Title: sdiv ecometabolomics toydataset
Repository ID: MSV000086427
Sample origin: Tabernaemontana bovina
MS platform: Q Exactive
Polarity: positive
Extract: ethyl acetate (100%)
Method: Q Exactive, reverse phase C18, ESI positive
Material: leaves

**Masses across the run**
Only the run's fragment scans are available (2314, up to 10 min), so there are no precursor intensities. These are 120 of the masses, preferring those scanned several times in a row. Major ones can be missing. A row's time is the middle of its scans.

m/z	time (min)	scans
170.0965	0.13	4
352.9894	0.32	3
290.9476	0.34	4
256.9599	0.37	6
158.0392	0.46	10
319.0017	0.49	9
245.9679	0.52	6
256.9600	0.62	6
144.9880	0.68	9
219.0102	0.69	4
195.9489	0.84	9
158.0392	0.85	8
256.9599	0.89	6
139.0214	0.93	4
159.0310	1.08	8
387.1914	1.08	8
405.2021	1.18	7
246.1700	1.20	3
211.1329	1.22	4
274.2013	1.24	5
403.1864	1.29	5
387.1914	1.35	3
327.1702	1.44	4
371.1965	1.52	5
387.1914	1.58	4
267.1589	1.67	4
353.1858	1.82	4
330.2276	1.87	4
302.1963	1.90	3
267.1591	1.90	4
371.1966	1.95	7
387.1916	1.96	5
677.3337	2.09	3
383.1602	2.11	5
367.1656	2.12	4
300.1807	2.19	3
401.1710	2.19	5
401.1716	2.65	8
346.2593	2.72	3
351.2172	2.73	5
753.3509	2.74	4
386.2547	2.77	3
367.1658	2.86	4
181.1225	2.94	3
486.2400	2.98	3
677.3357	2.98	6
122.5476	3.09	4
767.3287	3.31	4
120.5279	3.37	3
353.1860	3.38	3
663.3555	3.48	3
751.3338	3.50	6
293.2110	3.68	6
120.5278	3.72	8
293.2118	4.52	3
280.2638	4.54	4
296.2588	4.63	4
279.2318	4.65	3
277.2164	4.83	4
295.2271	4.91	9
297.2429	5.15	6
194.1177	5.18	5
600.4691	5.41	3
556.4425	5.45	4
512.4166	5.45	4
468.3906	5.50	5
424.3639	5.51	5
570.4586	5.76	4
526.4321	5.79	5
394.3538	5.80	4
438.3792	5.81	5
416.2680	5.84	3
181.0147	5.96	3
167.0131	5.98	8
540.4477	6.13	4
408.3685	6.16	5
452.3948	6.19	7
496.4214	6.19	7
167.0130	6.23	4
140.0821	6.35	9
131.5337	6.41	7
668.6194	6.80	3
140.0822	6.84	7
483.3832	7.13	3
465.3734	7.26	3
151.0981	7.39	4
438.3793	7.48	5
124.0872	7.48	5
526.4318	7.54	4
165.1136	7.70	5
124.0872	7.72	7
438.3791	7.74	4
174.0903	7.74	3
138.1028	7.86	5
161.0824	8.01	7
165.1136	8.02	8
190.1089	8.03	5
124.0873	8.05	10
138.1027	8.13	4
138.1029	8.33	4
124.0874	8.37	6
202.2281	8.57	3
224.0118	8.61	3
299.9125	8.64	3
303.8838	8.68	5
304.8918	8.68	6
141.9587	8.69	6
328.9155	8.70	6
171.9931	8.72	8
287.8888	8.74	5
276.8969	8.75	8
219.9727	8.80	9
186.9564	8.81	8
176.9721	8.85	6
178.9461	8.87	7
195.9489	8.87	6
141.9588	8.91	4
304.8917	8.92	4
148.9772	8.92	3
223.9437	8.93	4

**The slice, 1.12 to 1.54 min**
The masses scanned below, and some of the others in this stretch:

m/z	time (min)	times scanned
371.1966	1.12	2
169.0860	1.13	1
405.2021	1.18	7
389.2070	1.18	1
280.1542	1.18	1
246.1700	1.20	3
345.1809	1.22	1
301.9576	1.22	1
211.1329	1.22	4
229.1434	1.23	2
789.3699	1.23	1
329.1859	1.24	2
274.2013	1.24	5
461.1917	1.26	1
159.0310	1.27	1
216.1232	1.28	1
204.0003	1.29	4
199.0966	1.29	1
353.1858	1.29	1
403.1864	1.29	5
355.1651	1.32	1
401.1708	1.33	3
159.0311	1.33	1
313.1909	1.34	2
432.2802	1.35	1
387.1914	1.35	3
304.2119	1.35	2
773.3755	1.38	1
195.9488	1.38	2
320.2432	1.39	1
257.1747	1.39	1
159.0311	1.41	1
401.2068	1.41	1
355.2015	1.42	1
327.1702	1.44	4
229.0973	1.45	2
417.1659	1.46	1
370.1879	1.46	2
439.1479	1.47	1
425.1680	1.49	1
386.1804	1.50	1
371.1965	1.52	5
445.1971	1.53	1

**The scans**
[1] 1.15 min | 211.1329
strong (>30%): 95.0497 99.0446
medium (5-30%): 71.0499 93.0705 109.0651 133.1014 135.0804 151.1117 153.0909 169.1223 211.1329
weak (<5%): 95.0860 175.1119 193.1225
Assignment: Assigned product ions: 169.1223 C10H17O2+, 109.0651 C7H9O+, 99.0446 C5H7O2+, 95.0497 C6H7O+. Ion formula C12H19O3+; adduct and structure open.

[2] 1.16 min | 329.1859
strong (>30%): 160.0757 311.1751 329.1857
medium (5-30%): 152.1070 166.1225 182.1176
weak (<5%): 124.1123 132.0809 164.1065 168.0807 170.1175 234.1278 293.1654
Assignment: Fragment formulas: 311.1751 C19H23N2O2+, 166.1225 C10H16NO+, 160.0757 C10H10NO+, 152.1070 C9H14NO+. C19H25N2O3+; most likely C19H24N2O3 as [M+H]+. No structure assigned.
Candidates for C19H24N2O3 [M+H]+, with the chance of each:
0.25 OC1CC2(CCCN3CCC4(O)C(=Nc5ccccc54)C32)CC1O
0.18 CCC12CCCN3CCC4(C(=O)c5ccccc5N4C(O)C1O)C32
0.05 CC1OC(O)CC2CC3N(CCC34C(=O)Nc3ccccc34)CC21
0.04 CCC12CC(O)C3=Nc4ccccc4C3(O)CCN(CC3OC31)C2 (in silico)
0.03 CCC12CC(=O)C3=Nc4ccccc4C3(O)CCN(CC(O)C1)C2 (in silico)
0.45 not listed

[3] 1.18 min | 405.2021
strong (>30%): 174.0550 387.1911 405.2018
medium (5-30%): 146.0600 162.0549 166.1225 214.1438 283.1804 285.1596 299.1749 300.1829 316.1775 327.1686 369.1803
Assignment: Fragments: 387.1911 C21H27N2O5+, 369.1803 C21H25N2O4+, 299.1749 C18H23N2O2+, 283.1804 C18H23N2O+, 174.0550 C10H8NO2+, 162.0549 C9H8NO2+. C21H29N2O6+; most likely C21H28N2O6 as [M+H]+. No structure assigned.

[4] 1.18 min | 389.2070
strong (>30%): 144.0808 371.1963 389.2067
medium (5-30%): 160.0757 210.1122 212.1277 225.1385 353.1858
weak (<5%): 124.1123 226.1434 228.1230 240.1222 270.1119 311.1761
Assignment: Fragments: 371.1963 C21H27N2O4+, 144.0808 C10H10N+. C21H29N2O5+; most likely C21H28N2O5 as [M+H]+. No structure assigned.

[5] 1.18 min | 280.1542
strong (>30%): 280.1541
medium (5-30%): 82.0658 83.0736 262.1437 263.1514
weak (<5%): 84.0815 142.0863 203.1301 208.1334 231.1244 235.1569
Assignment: Assigned product ions: 262.1437 C15H20NO3+, 208.1334 C12H18NO2+, 142.0863 C7H12NO2+, 84.0815 C5H10N+, 82.0658 C5H8N+. Ion formula C15H22NO4+; adduct and structure open.

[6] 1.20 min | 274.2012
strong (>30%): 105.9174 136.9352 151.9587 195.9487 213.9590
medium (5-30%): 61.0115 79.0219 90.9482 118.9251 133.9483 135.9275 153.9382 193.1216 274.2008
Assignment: Reads as inorganic or metal-containing ion.

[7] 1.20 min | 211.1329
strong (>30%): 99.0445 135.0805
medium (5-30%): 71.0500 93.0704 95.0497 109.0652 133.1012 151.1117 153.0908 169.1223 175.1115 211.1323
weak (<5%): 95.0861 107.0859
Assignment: Peaks explained: 135.0805 C9H11O+, 99.0445 C5H7O2+. Ion formula C12H19O3+; adduct and structure open.

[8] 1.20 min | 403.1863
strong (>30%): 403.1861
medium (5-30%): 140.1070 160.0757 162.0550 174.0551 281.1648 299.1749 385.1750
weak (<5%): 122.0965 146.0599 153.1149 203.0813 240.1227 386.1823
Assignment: Assigned ions: 385.1750 C21H25N2O5+, 174.0551 C10H8NO2+. Ion formula C21H27N2O6+; adduct and structure open.

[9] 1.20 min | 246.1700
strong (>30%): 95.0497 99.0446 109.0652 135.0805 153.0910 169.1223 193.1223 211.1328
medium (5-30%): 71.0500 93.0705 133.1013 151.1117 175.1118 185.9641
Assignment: Assigned ions: 211.1328 C12H19O3+, 169.1223 C10H17O2+, 153.0910 C9H13O2+, 135.0805 C9H11O+, 99.0446 C5H7O2+, 95.0497 C6H7O+. Ion formula C12H24NO4+; adduct and structure open.

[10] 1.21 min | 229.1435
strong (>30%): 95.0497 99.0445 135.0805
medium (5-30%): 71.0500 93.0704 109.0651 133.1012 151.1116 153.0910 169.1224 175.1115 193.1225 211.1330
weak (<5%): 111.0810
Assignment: Assigned product ions: 169.1224 C10H17O2+, 135.0805 C9H11O+, 99.0445 C5H7O2+, 95.0497 C6H7O+. C12H21O4+; most likely C12H20O4 as [M+H]+. No structure assigned.

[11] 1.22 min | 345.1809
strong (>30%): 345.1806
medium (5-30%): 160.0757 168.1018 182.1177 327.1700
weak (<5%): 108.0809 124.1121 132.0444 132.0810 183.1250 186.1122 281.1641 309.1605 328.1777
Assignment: Peaks explained: 327.1700 C19H23N2O3+, 182.1177 C10H16NO2+, 168.1018 C9H14NO2+, 160.0757 C10H10NO+, 132.0810 C9H10N+, 124.1121 C8H14N+. C19H25N2O4+; most likely C19H24N2O4 as [M+H]+. No structure assigned.

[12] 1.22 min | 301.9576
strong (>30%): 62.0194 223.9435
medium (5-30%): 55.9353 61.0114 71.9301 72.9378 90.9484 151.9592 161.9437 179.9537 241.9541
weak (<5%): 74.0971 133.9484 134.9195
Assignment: Reads as inorganic or metal-containing ion.

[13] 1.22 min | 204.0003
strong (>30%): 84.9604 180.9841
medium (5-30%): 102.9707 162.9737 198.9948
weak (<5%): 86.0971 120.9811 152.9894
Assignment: Reads as inorganic or metal-containing ion.

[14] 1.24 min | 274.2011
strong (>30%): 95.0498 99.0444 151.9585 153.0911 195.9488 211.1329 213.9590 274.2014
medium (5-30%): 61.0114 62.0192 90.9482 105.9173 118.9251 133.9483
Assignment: Reads as inorganic or metal-containing ion. A better scan would help confirm this.

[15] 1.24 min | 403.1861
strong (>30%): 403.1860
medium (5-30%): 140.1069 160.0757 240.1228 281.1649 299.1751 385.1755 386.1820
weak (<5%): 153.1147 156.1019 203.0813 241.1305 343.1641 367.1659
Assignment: Peaks explained: 299.1751 C18H23N2O2+, 281.1649 C18H21N2O+, 160.0757 C10H10NO+, 140.1069 C8H14NO+. C21H27N2O6+; most likely C21H26N2O6 as [M+H]+. No structure assigned.

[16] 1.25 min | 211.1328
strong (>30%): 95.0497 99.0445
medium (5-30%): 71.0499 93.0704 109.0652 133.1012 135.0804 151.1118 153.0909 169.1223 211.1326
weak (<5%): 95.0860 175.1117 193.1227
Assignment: Appears at about the same time as scan 10, and together they fit one molecule, C12H20O4, as [M+H]+ there and [M+H-H2O]+ here. The ion is then C12H19O3+.

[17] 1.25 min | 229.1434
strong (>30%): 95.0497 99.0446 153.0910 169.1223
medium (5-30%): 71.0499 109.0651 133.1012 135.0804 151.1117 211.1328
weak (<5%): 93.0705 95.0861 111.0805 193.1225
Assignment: Fragments: 99.0446 C5H7O2+, 95.0497 C6H7O+. C12H21O4+; most likely C12H20O4 as [M+H]+. No structure assigned.

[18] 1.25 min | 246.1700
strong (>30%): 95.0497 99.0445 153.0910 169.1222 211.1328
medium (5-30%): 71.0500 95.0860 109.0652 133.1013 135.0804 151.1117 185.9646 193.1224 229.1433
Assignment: Appears at about the same time as scan 10, and together they fit one molecule, C12H20O4, as [M+H]+ there and [M+NH4]+ here. So this ion is probably C12H24NO4+.

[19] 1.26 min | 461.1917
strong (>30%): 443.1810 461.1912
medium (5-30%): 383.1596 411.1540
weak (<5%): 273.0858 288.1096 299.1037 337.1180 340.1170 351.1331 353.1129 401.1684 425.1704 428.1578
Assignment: Tentative composition C23H29N2O8+. A better scan would help confirm this.

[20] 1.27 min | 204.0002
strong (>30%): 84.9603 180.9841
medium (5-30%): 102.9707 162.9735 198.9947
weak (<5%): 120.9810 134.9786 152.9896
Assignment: Reads as inorganic or metal-containing ion.

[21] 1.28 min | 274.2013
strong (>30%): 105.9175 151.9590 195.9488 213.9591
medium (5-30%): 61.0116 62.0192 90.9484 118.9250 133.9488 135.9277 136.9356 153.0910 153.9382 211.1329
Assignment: Reads as inorganic or metal-containing ion.

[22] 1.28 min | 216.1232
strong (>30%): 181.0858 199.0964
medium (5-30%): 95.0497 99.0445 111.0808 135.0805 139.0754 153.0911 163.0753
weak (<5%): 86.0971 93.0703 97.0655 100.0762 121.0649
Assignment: Peaks explained: 199.0964 C10H15O4+, 181.0858 C10H13O3+, 163.0753 C10H11O2+, 95.0497 C6H7O+. Ion formula C10H18NO4+; adduct and structure open.

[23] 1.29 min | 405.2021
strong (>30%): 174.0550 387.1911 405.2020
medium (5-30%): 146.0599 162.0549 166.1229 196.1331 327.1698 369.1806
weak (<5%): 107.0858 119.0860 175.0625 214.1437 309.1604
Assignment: Assigned product ions: 387.1911 C21H27N2O5+, 174.0550 C10H8NO2+. C21H29N2O6+; most likely C21H28N2O6 as [M+H]+. No structure assigned.

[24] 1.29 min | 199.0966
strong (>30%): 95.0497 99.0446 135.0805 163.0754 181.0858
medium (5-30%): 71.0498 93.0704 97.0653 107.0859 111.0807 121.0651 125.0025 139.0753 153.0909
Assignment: Fragments: 181.0858 C10H13O3+, 163.0754 C10H11O2+, 135.0805 C9H11O+, 95.0497 C6H7O+. Ion formula C10H15O4+; adduct and structure open.

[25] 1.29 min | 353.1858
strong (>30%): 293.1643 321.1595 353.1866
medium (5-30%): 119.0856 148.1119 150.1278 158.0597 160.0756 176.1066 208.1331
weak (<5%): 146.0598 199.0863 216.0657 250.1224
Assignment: C21H25N2O3+; most likely C21H24N2O3 as [M+H]+. No structure assigned.
Candidates for C21H24N2O3 [M+H]+, with the chance of each:
0.07 CCC1=CC2CN3CCC4(O)C(=Nc5ccccc54)C(C(=O)OC)(C2)C13
0.03 CC=C1CC2CN3CCC4(Nc5ccccc5C4=O)C(C(=O)OC)(C2)C13 (in silico)
0.03 CCC1=CC2CN3CCC4(C(=O)Nc5ccccc54)C(C(=O)OC)(C2)C13 (in silico)
0.87 not listed

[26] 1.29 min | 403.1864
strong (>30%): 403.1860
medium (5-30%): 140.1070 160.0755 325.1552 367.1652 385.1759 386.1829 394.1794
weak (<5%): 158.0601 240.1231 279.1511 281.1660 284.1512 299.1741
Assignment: Assigned ions: 385.1759 C21H25N2O5+, 160.0755 C10H10NO+, 140.1070 C8H14NO+. Ion formula C21H27N2O6+; adduct and structure open.

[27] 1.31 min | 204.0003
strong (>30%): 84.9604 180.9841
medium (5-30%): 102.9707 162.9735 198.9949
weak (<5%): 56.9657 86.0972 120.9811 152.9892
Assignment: Reads as inorganic or metal-containing ion.

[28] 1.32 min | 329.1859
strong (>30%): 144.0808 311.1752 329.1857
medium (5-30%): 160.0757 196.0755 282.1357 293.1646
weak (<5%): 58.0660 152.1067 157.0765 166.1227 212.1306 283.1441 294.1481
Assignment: Fragment formulas: 311.1752 C19H23N2O2+, 293.1646 C19H21N2O+, 196.0755 C13H10NO+, 144.0808 C10H10N+. C19H25N2O3+; most likely C19H24N2O3 as [M+H]+. No structure assigned.
Candidates for C19H24N2O3 [M+H]+, with the chance of each:
0.08 CCC12CCCN3CCC(=O)c4ccccc4N(C(=O)C31)C(O)C2
0.07 CC1OC(O)CC2CC3N(CCC34C(=O)Nc3ccccc34)CC21
0.05 CCC1(O)CC2CCC34N(CCC3(O)c3ccccc3N4C2=O)C1
0.80 not listed

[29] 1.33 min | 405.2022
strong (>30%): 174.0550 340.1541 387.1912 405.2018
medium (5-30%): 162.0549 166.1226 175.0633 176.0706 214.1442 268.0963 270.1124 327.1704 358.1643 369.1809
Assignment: Fragment formulas: 387.1912 C21H27N2O5+, 340.1541 C20H22NO4+, 174.0550 C10H8NO2+. C21H29N2O6+; most likely C21H28N2O6 as [M+H]+. No structure assigned.

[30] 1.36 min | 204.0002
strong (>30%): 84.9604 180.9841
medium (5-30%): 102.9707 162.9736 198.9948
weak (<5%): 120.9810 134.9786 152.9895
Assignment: Reads as inorganic or metal-containing ion.

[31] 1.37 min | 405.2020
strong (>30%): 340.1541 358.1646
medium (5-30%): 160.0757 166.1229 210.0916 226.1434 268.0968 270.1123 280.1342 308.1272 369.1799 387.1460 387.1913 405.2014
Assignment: C21H29N2O6+; most likely C21H28N2O6 as [M+H]+. No structure assigned. A better scan would help confirm this.

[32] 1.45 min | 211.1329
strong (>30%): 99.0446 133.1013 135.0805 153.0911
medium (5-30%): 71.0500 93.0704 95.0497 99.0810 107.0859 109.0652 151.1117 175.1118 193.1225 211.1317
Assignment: This mass peaks at the same time as that of scan 10, and the two masses fit one molecule, C12H20O4, as [M+H]+ there and [M+H-H2O]+ here. That would make the ion C12H19O3+.

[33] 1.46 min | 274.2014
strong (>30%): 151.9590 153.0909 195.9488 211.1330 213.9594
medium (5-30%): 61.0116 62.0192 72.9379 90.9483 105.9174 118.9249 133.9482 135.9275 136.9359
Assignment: Reads as inorganic or metal-containing ion.

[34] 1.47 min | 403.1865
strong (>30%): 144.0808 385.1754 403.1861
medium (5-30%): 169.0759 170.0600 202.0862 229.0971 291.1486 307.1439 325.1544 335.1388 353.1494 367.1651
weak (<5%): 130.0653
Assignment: Assigned ions: 385.1754 C21H25N2O5+, 325.1544 C19H21N2O3+, 144.0808 C10H10N+. C21H27N2O6+; most likely C21H26N2O6 as [M+H]+. No structure assigned.

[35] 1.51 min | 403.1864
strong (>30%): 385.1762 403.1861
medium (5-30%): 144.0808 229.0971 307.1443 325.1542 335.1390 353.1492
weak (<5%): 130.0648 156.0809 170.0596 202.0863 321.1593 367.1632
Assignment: Fragments: 385.1762 C21H25N2O5+, 325.1542 C19H21N2O3+, 307.1443 C19H19N2O2+, 144.0808 C10H10N+. C21H27N2O6+; most likely C21H26N2O6 as [M+H]+. No structure assigned.

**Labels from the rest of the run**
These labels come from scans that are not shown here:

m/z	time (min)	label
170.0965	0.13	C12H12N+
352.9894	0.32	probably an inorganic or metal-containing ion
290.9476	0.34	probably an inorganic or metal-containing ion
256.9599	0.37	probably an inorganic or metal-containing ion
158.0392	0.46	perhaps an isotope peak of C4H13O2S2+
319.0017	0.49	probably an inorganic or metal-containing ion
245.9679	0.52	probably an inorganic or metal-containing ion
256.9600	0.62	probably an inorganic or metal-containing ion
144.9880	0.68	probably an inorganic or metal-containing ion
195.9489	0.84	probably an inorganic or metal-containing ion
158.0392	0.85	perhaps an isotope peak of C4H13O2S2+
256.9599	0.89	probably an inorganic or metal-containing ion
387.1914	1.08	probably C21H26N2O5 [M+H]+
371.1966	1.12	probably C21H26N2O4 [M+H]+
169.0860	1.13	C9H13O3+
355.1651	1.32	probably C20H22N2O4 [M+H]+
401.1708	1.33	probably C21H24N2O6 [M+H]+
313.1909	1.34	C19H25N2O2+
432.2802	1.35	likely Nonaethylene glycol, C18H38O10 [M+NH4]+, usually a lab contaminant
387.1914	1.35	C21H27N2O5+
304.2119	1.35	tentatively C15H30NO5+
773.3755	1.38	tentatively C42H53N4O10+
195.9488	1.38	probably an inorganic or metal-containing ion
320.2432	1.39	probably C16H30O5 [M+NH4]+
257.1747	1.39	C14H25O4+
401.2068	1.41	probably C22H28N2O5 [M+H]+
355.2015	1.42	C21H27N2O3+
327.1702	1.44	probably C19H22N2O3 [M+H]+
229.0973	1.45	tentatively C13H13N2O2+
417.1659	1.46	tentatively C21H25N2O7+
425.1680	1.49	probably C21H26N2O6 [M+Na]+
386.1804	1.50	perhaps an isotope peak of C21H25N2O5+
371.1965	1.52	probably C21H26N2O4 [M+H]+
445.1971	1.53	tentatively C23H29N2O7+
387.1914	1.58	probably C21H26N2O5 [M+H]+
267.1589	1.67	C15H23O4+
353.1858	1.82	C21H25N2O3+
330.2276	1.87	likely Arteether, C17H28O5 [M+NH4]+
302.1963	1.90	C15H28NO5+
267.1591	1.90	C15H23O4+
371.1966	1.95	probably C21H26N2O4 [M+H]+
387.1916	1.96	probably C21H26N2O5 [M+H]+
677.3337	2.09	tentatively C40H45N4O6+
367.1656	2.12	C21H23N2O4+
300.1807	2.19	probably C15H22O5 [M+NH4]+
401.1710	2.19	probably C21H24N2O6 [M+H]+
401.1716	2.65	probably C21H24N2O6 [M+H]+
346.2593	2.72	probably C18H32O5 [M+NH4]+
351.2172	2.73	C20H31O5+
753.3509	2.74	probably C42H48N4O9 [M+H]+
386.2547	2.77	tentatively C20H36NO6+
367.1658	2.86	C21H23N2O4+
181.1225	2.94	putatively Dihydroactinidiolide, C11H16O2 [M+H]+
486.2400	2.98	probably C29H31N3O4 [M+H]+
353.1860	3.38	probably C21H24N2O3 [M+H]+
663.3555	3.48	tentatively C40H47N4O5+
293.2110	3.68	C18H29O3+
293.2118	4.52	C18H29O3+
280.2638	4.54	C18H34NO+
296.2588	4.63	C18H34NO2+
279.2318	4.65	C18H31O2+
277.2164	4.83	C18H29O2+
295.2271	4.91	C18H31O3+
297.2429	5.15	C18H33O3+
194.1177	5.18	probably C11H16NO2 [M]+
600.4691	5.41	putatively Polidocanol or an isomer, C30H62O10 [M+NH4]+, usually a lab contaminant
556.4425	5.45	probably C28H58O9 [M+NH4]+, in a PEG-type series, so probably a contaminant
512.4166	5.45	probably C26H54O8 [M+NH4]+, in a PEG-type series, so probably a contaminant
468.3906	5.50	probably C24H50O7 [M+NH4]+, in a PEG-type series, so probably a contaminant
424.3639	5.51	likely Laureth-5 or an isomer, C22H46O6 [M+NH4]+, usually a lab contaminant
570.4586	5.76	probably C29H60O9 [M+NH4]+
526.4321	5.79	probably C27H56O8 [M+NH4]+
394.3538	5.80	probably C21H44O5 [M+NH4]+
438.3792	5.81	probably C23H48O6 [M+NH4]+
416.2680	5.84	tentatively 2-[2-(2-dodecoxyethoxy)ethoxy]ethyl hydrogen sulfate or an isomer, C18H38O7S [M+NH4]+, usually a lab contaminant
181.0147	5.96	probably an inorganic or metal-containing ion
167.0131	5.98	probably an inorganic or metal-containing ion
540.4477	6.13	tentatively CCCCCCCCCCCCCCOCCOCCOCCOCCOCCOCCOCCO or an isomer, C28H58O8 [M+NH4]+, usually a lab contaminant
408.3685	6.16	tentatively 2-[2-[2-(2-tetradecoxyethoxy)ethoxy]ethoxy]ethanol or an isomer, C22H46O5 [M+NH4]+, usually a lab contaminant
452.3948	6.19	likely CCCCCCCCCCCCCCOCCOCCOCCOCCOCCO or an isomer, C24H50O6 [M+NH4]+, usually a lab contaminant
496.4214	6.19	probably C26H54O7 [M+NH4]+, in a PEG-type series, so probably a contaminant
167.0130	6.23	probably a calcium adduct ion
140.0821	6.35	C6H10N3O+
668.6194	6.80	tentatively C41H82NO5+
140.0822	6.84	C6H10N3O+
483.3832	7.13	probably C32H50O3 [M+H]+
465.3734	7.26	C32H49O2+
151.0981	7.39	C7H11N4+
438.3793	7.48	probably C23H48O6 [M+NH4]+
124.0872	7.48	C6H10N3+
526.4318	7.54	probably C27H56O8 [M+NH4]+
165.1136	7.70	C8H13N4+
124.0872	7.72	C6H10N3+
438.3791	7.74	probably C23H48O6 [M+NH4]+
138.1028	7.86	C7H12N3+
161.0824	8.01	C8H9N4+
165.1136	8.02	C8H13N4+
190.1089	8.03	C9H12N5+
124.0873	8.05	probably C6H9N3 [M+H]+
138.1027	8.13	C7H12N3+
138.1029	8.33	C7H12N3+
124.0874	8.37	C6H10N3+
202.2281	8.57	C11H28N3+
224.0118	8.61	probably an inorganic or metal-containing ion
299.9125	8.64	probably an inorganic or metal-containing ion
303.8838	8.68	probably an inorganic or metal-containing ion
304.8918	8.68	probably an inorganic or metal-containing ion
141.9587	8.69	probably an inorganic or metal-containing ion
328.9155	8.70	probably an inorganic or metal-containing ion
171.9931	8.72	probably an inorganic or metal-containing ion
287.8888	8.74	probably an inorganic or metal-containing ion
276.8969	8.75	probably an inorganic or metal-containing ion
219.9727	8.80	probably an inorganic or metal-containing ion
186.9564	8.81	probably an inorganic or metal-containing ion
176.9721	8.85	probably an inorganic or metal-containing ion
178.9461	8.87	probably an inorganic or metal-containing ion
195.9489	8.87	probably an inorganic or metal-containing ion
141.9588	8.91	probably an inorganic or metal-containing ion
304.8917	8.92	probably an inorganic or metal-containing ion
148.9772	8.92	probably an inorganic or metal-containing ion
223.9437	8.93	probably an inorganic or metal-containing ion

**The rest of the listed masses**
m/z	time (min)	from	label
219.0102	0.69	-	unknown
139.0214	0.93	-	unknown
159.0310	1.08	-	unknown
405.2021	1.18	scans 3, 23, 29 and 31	probably C21H28N2O6 [M+H]+
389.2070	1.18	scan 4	probably C21H28N2O5 [M+H]+
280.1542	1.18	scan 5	C15H22NO4+
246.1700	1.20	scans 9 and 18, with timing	probably [M+NH4]+ of the molecule that gives 229.1434 (C12H20O4)
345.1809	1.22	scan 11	probably C19H24N2O4 [M+H]+
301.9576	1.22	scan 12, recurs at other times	probably an inorganic or metal-containing ion (perhaps background, or a peak's tail)
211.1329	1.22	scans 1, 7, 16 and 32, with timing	probably [M+H-H2O]+ of the molecule that gives 229.1434 (C12H20O4)
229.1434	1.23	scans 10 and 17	probably C12H20O4 [M+H]+
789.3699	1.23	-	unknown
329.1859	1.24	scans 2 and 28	probably C19H24N2O3 [M+H]+
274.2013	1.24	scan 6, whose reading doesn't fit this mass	unknown
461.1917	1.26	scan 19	tentatively C23H29N2O8+
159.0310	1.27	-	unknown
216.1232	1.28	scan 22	C10H18NO4+
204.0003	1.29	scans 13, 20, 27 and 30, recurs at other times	probably an inorganic or metal-containing ion (perhaps background, or a peak's tail)
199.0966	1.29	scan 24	C10H15O4+
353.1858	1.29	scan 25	probably C21H24N2O3 [M+H]+
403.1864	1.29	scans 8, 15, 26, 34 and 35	probably C21H26N2O6 [M+H]+
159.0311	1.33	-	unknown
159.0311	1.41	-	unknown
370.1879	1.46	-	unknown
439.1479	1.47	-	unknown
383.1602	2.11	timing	probably [M+H-H2O]+ of the molecule that gives 401.1710 (C21H24N2O6)
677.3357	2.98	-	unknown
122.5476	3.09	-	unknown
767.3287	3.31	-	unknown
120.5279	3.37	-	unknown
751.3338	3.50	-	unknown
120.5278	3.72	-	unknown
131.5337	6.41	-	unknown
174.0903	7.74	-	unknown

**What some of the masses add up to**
- At 1.23 min, 3 masses probably come from one molecule, C12H20O4: 229.1434 [M+H]+, 246.1700 [M+NH4]+ and 211.1329 [M+H-H2O]+.
- At 2.19 min, 2 masses probably come from one molecule, C21H24N2O6: 401.1710 [M+H]+ and 383.1602 [M+H-H2O]+.